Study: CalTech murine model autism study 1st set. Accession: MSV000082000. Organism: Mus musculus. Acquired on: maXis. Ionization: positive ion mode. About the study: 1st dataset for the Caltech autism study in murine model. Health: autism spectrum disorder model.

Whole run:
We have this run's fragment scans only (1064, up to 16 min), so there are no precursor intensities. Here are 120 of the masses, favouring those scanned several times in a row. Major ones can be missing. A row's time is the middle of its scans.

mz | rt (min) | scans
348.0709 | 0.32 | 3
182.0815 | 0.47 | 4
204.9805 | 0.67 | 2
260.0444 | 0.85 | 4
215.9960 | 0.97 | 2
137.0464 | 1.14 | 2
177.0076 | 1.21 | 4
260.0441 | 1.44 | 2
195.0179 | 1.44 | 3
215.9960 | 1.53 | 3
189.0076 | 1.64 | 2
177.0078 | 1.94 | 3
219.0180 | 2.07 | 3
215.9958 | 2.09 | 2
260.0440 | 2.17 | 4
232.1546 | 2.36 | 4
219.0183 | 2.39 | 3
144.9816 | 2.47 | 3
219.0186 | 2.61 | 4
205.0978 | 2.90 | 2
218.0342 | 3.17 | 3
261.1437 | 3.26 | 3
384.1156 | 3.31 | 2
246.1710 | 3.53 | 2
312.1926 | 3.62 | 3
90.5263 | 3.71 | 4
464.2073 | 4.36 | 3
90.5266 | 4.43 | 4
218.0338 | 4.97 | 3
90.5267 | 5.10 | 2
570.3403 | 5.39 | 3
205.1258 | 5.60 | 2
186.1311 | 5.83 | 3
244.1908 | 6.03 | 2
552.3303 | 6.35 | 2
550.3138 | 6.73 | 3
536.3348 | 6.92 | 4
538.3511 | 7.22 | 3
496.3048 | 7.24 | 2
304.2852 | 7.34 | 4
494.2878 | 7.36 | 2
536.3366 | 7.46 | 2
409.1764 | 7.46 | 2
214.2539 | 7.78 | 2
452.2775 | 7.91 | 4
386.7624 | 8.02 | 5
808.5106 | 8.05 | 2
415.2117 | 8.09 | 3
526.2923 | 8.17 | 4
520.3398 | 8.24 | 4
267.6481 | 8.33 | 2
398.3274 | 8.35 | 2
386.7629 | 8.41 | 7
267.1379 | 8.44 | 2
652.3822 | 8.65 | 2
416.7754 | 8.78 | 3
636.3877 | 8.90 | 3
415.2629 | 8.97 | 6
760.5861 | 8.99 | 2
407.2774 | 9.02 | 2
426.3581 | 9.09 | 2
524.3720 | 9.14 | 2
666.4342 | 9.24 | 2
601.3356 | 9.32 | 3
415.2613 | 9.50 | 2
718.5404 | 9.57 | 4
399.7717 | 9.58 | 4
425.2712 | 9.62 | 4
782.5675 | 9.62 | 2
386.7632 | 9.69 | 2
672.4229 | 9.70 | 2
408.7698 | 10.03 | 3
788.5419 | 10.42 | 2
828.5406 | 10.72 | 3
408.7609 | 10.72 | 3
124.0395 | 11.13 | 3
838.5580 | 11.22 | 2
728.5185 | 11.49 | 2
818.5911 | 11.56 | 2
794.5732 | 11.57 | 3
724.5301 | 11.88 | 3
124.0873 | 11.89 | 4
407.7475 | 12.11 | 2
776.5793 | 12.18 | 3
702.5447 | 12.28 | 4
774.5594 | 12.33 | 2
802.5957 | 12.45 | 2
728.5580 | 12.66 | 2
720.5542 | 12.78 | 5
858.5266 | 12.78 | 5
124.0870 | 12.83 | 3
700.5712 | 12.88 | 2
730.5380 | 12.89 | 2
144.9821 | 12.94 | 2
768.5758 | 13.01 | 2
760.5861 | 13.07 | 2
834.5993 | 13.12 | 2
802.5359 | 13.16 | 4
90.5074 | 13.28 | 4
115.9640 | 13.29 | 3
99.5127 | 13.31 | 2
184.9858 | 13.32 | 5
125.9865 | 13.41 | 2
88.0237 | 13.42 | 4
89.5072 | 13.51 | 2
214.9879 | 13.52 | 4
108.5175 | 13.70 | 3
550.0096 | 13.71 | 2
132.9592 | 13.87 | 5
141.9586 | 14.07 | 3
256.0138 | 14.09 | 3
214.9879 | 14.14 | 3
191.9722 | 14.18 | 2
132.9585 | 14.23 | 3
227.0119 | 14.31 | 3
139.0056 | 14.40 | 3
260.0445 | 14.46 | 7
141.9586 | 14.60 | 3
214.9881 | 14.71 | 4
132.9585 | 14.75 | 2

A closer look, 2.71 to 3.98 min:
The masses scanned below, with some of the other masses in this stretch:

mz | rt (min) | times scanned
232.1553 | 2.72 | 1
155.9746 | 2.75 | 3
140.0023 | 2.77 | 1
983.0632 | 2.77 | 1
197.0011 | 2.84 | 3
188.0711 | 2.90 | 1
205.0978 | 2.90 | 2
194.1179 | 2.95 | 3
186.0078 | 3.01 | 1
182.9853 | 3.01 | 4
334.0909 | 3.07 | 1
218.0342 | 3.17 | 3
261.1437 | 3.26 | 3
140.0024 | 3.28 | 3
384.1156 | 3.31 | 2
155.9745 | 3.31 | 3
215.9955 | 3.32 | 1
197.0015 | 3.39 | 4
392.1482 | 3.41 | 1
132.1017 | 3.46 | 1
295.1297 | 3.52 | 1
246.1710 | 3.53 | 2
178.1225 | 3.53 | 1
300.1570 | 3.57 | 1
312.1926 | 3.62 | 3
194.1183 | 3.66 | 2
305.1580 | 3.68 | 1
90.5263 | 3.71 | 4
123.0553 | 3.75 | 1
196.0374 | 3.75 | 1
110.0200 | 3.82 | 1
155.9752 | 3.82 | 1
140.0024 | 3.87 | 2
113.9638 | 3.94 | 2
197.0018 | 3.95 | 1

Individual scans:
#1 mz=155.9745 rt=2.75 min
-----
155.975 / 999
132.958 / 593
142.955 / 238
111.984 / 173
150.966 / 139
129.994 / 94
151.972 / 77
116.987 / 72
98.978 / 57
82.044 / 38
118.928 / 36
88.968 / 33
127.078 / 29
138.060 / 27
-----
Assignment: Reads as inorganic or metal-containing ion. (p = 0.80)

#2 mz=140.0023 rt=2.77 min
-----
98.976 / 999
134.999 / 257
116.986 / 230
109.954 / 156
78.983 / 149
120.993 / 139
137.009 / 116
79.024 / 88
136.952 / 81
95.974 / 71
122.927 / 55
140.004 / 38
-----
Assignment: Reads as inorganic or metal-containing ion. (p = 0.80)

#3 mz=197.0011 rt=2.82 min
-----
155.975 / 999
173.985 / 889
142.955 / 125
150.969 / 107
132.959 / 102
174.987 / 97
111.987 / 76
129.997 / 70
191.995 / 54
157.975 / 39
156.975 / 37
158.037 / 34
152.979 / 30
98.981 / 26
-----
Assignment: Reads as inorganic or metal-containing ion. (p = 0.80)

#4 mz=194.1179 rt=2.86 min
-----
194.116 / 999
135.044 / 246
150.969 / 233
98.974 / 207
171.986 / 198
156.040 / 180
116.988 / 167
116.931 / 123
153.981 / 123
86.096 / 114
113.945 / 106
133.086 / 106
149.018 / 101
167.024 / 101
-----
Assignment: Tentative composition C11H16NO2+. This scan alone may not settle the call. Much of the strong signal is not assigned to this ion.

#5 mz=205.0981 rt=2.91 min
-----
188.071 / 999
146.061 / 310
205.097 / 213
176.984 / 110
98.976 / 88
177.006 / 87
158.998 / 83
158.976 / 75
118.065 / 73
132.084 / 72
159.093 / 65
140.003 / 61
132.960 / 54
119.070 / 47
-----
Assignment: [M+H]+ of C11H12N2O2, probably Tryptophan, NC(Cc1c[nH]c2ccccc12)C(=O)O. (p = 0.80).
Possible structures for C11H12N2O2 [M+H]+ (probability):
- Tryptophan, NC(Cc1c[nH]c2ccccc12)C(=O)O, p=0.80
- none of these, p=0.20
Peaks:
- 205.097 C11H13N2O2+ (precursor)
- 188.071 C11H10NO2+ (loss of NH3)
- 118.065 C8H8N+ (piece *c1c[nH]c2ccccc12)

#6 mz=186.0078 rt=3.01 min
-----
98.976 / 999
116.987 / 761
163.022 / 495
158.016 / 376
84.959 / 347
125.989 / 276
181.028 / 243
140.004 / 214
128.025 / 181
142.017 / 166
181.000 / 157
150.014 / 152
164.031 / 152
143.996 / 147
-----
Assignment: Reads as calcium adduct ion (CaC6H7N2ONa+). This scan alone may not settle the call. (p = 0.89)

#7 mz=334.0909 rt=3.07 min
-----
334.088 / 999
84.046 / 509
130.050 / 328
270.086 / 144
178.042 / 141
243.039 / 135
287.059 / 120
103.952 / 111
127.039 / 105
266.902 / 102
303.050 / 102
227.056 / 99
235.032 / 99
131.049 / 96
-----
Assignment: Formula: undetermined. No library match.

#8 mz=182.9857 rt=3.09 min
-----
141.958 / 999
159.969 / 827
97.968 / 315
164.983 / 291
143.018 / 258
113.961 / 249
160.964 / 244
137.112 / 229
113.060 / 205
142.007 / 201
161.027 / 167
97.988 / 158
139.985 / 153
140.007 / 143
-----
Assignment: Reads as inorganic or metal-containing ion. This scan alone may not settle the call. (p = 0.77)

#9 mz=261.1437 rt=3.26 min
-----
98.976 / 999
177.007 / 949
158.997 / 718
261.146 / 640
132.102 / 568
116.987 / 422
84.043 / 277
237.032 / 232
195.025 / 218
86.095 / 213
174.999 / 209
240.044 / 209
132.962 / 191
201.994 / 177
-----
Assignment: Ion formula C11H21N2O5+; adduct and structure open. This scan alone may not settle the call. Much of the strong signal is not assigned to this ion.

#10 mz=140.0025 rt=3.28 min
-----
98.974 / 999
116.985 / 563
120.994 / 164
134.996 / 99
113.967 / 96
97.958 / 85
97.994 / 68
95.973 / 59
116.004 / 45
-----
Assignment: Reads as inorganic or metal-containing ion. (p = 0.80)

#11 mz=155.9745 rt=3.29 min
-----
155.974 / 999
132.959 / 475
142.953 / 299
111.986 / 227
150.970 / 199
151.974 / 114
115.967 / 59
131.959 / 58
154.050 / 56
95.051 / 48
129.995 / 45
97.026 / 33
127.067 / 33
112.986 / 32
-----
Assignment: Reads as inorganic or metal-containing ion. (p = 0.80)

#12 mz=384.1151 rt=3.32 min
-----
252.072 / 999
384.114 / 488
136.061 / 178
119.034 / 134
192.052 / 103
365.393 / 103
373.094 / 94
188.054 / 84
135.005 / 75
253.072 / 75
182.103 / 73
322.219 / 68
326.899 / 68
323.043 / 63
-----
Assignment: Tentatively S-N6-succinyladenosine, O=C(O)CC(Nc1ncnc2c1ncn2C1OC(CO)C(O)C1O)C(=O)O (C14H17N5O8, [M+H]+). (p = 0.60).
Possible structures for C14H17N5O8 [M+H]+ (probability):
- S-N6-succinyladenosine, O=C(O)CC(Nc1ncnc2c1ncn2C1OC(CO)C(O)C1O)C(=O)O, p=0.60
- none of these, p=0.40
Peaks:
- 384.114 C14H18N5O8+ (precursor)
- 253.072 C13H9N4O2+
- 252.072 C9H10N5O4+
- 192.052 C9H8N2O3+•
- 188.054 C7H10NO5+
- 182.103 C7H12N5O+
- 136.061 C5H6N5+

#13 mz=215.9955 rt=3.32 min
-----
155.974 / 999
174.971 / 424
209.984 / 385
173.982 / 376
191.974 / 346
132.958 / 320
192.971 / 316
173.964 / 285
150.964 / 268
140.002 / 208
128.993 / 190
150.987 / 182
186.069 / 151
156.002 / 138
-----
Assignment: Reads as inorganic or metal-containing ion. This scan alone may not settle the call. (p = 0.78)

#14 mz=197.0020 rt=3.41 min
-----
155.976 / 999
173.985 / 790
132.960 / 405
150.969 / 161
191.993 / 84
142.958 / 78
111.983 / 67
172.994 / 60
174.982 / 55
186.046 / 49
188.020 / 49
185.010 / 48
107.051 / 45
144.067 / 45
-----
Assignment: Reads as inorganic or metal-containing ion. (p = 0.80)

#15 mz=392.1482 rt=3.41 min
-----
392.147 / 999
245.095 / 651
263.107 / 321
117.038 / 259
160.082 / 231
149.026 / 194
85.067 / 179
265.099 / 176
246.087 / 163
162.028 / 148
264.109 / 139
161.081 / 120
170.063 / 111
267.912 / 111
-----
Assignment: Mass differences fit C5H7NO3 to 263.107. Formula: undetermined. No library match.

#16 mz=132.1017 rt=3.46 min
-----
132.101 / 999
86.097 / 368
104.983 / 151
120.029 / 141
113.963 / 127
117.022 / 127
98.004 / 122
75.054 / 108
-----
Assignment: Likely formula C6H13NO2 ([M+H]+, ion C6H14NO2+).

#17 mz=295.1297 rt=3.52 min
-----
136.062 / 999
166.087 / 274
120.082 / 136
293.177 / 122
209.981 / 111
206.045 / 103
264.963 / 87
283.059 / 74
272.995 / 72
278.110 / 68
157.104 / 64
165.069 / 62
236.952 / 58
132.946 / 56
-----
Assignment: Tentatively Glutamylphenylalanine, NC(CCC(=O)NC(Cc1ccccc1)C(=O)O)C(=O)O (C14H18N2O5, [M+H]+). This scan alone may not settle the call. (p = 0.52).
Possible structures for C14H18N2O5 [M+H]+ (probability):
- Glutamylphenylalanine, NC(CCC(=O)NC(Cc1ccccc1)C(=O)O)C(=O)O, p=0.52
- 4-amino-4-[(1-carboxy-2-phenylethyl)carbamoyl]butanoic acid, NC(CCC(=O)O)C(=O)NC(Cc1ccccc1)C(=O)O, p=0.05
- CC(=O)NC(CO)C(=O)NC(Cc1ccccc1)C(=O)O, p=0.03
- none of these, p=0.40
Peaks:
- 206.045 C10H8NO4+ (loss of C4H11NO)
- 165.069 C13H9+
- 136.062 C7H8N2O+•

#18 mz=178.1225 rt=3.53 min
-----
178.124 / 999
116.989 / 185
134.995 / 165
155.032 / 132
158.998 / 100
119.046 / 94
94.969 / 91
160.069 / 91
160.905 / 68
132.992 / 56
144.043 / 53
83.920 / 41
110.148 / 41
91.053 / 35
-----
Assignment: Tentative composition C11H16NO+. This scan alone may not settle the call.

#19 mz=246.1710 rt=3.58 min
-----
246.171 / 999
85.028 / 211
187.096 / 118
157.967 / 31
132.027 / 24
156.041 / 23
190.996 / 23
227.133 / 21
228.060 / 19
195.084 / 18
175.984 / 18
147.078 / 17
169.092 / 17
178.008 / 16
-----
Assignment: Ion formula C12H24NO4+; adduct and structure open. (p = 0.91).
Peaks:
- 246.171 C12H24NO4+ (precursor)
- 187.096 C9H15O4+ (loss of C3H9N)
- 85.028 C4H5O2+

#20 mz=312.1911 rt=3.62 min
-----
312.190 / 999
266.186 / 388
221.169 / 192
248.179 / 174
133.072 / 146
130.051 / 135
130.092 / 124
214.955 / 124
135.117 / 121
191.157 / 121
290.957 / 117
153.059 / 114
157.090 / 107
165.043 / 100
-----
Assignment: Mass differences fit CH2O2 to 266.186. Formula: undetermined. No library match.

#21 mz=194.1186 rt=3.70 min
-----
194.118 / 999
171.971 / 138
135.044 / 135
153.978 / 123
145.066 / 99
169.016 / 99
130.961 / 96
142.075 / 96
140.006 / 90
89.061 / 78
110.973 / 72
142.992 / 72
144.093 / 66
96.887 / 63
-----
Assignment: Tentative composition C11H16NO2+. This scan alone may not settle the call.

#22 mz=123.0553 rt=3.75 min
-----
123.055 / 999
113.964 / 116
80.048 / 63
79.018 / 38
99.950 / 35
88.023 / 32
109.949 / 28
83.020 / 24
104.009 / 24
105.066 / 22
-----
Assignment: Tentative composition C6H7N2O+.

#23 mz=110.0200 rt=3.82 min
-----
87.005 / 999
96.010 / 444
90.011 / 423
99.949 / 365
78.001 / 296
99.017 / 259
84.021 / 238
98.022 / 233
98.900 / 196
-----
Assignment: Reads as inorganic or metal-containing ion. This scan alone may not settle the call. (p = 0.89)

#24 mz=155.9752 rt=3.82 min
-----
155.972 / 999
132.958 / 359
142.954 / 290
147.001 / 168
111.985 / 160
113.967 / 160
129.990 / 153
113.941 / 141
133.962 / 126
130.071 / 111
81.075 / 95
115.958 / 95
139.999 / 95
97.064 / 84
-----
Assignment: Reads as inorganic or metal-containing ion. This scan alone may not settle the call. (p = 0.71)

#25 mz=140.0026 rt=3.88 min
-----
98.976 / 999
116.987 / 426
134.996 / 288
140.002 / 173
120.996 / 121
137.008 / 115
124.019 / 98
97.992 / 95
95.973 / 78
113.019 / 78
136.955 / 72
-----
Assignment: Reads as inorganic or metal-containing ion. (p = 0.80)

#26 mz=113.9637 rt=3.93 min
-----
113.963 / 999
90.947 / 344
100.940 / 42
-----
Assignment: Reads as iron adduct ion (FeC2H4NO+). This scan alone may not settle the call. (p = 0.94)

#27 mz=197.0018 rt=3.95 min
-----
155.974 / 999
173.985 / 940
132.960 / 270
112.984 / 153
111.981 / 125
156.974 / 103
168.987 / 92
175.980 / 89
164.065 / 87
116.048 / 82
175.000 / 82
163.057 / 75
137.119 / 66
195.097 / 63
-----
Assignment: Reads as inorganic or metal-containing ion. This scan alone may not settle the call. (p = 0.71)

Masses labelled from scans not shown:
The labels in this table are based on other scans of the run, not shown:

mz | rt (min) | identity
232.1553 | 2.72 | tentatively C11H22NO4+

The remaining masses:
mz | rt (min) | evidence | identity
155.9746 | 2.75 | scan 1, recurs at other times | probably an inorganic or metal-containing ion (perhaps background, or a peak's tail)
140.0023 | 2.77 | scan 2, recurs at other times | probably an inorganic or metal-containing ion (perhaps background, or a peak's tail)
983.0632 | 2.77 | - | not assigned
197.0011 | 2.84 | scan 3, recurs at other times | probably an inorganic or metal-containing ion (perhaps background, or a peak's tail)
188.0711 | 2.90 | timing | probably [M+H-NH3]+ of the molecule that gives 205.0978 (likely Tryptophan)
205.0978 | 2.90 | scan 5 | likely Tryptophan, C11H12N2O2 [M+H]+
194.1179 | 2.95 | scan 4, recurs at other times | tentatively C11H16NO2+ (the spectrum may be mixed) (perhaps background, or a peak's tail)
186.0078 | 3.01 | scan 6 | probably a calcium adduct ion
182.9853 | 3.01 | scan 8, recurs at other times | probably an inorganic or metal-containing ion (perhaps background, or a peak's tail)
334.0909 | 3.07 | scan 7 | not assigned
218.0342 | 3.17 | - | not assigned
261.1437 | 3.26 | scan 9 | probably C11H21N2O5+ (the spectrum may be mixed)
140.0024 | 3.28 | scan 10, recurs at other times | probably an inorganic or metal-containing ion (perhaps background, or a peak's tail)
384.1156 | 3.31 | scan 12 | tentatively S-N6-succinyladenosine, C14H17N5O8 [M+H]+
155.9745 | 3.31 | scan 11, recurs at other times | probably an inorganic or metal-containing ion (perhaps background, or a peak's tail)
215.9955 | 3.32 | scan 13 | probably an inorganic or metal-containing ion
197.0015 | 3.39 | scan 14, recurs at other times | probably an inorganic or metal-containing ion (perhaps background, or a peak's tail)
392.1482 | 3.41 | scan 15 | not assigned
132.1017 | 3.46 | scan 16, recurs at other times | probably C6H13NO2 [M+H]+ (perhaps background, or a peak's tail)
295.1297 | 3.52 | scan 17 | tentatively Glutamylphenylalanine, C14H18N2O5 [M+H]+
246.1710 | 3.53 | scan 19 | C12H24NO4+
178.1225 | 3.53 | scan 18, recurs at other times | tentatively C11H16NO+ (perhaps background, or a peak's tail)
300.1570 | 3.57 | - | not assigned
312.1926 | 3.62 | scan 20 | not assigned
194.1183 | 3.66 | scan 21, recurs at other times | tentatively C11H16NO2+ (perhaps background, or a peak's tail)
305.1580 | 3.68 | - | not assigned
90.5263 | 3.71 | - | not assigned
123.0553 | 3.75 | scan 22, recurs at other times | tentatively C6H7N2O+ (perhaps background, or a peak's tail)
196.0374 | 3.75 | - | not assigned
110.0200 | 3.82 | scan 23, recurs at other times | probably an inorganic or metal-containing ion (perhaps background, or a peak's tail)
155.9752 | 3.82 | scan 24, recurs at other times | probably an inorganic or metal-containing ion (perhaps background, or a peak's tail)
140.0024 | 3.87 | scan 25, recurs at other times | probably an inorganic or metal-containing ion (perhaps background, or a peak's tail)
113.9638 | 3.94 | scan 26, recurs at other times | probably an iron adduct ion (perhaps background, or a peak's tail)
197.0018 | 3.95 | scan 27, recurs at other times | probably an inorganic or metal-containing ion (perhaps background, or a peak's tail)

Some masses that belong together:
- At 2.90 min, 2 masses probably come from one molecule, likely Tryptophan (C11H12N2O2): 205.0978 [M+H]+ and 188.0711 [M+H-NH3]+.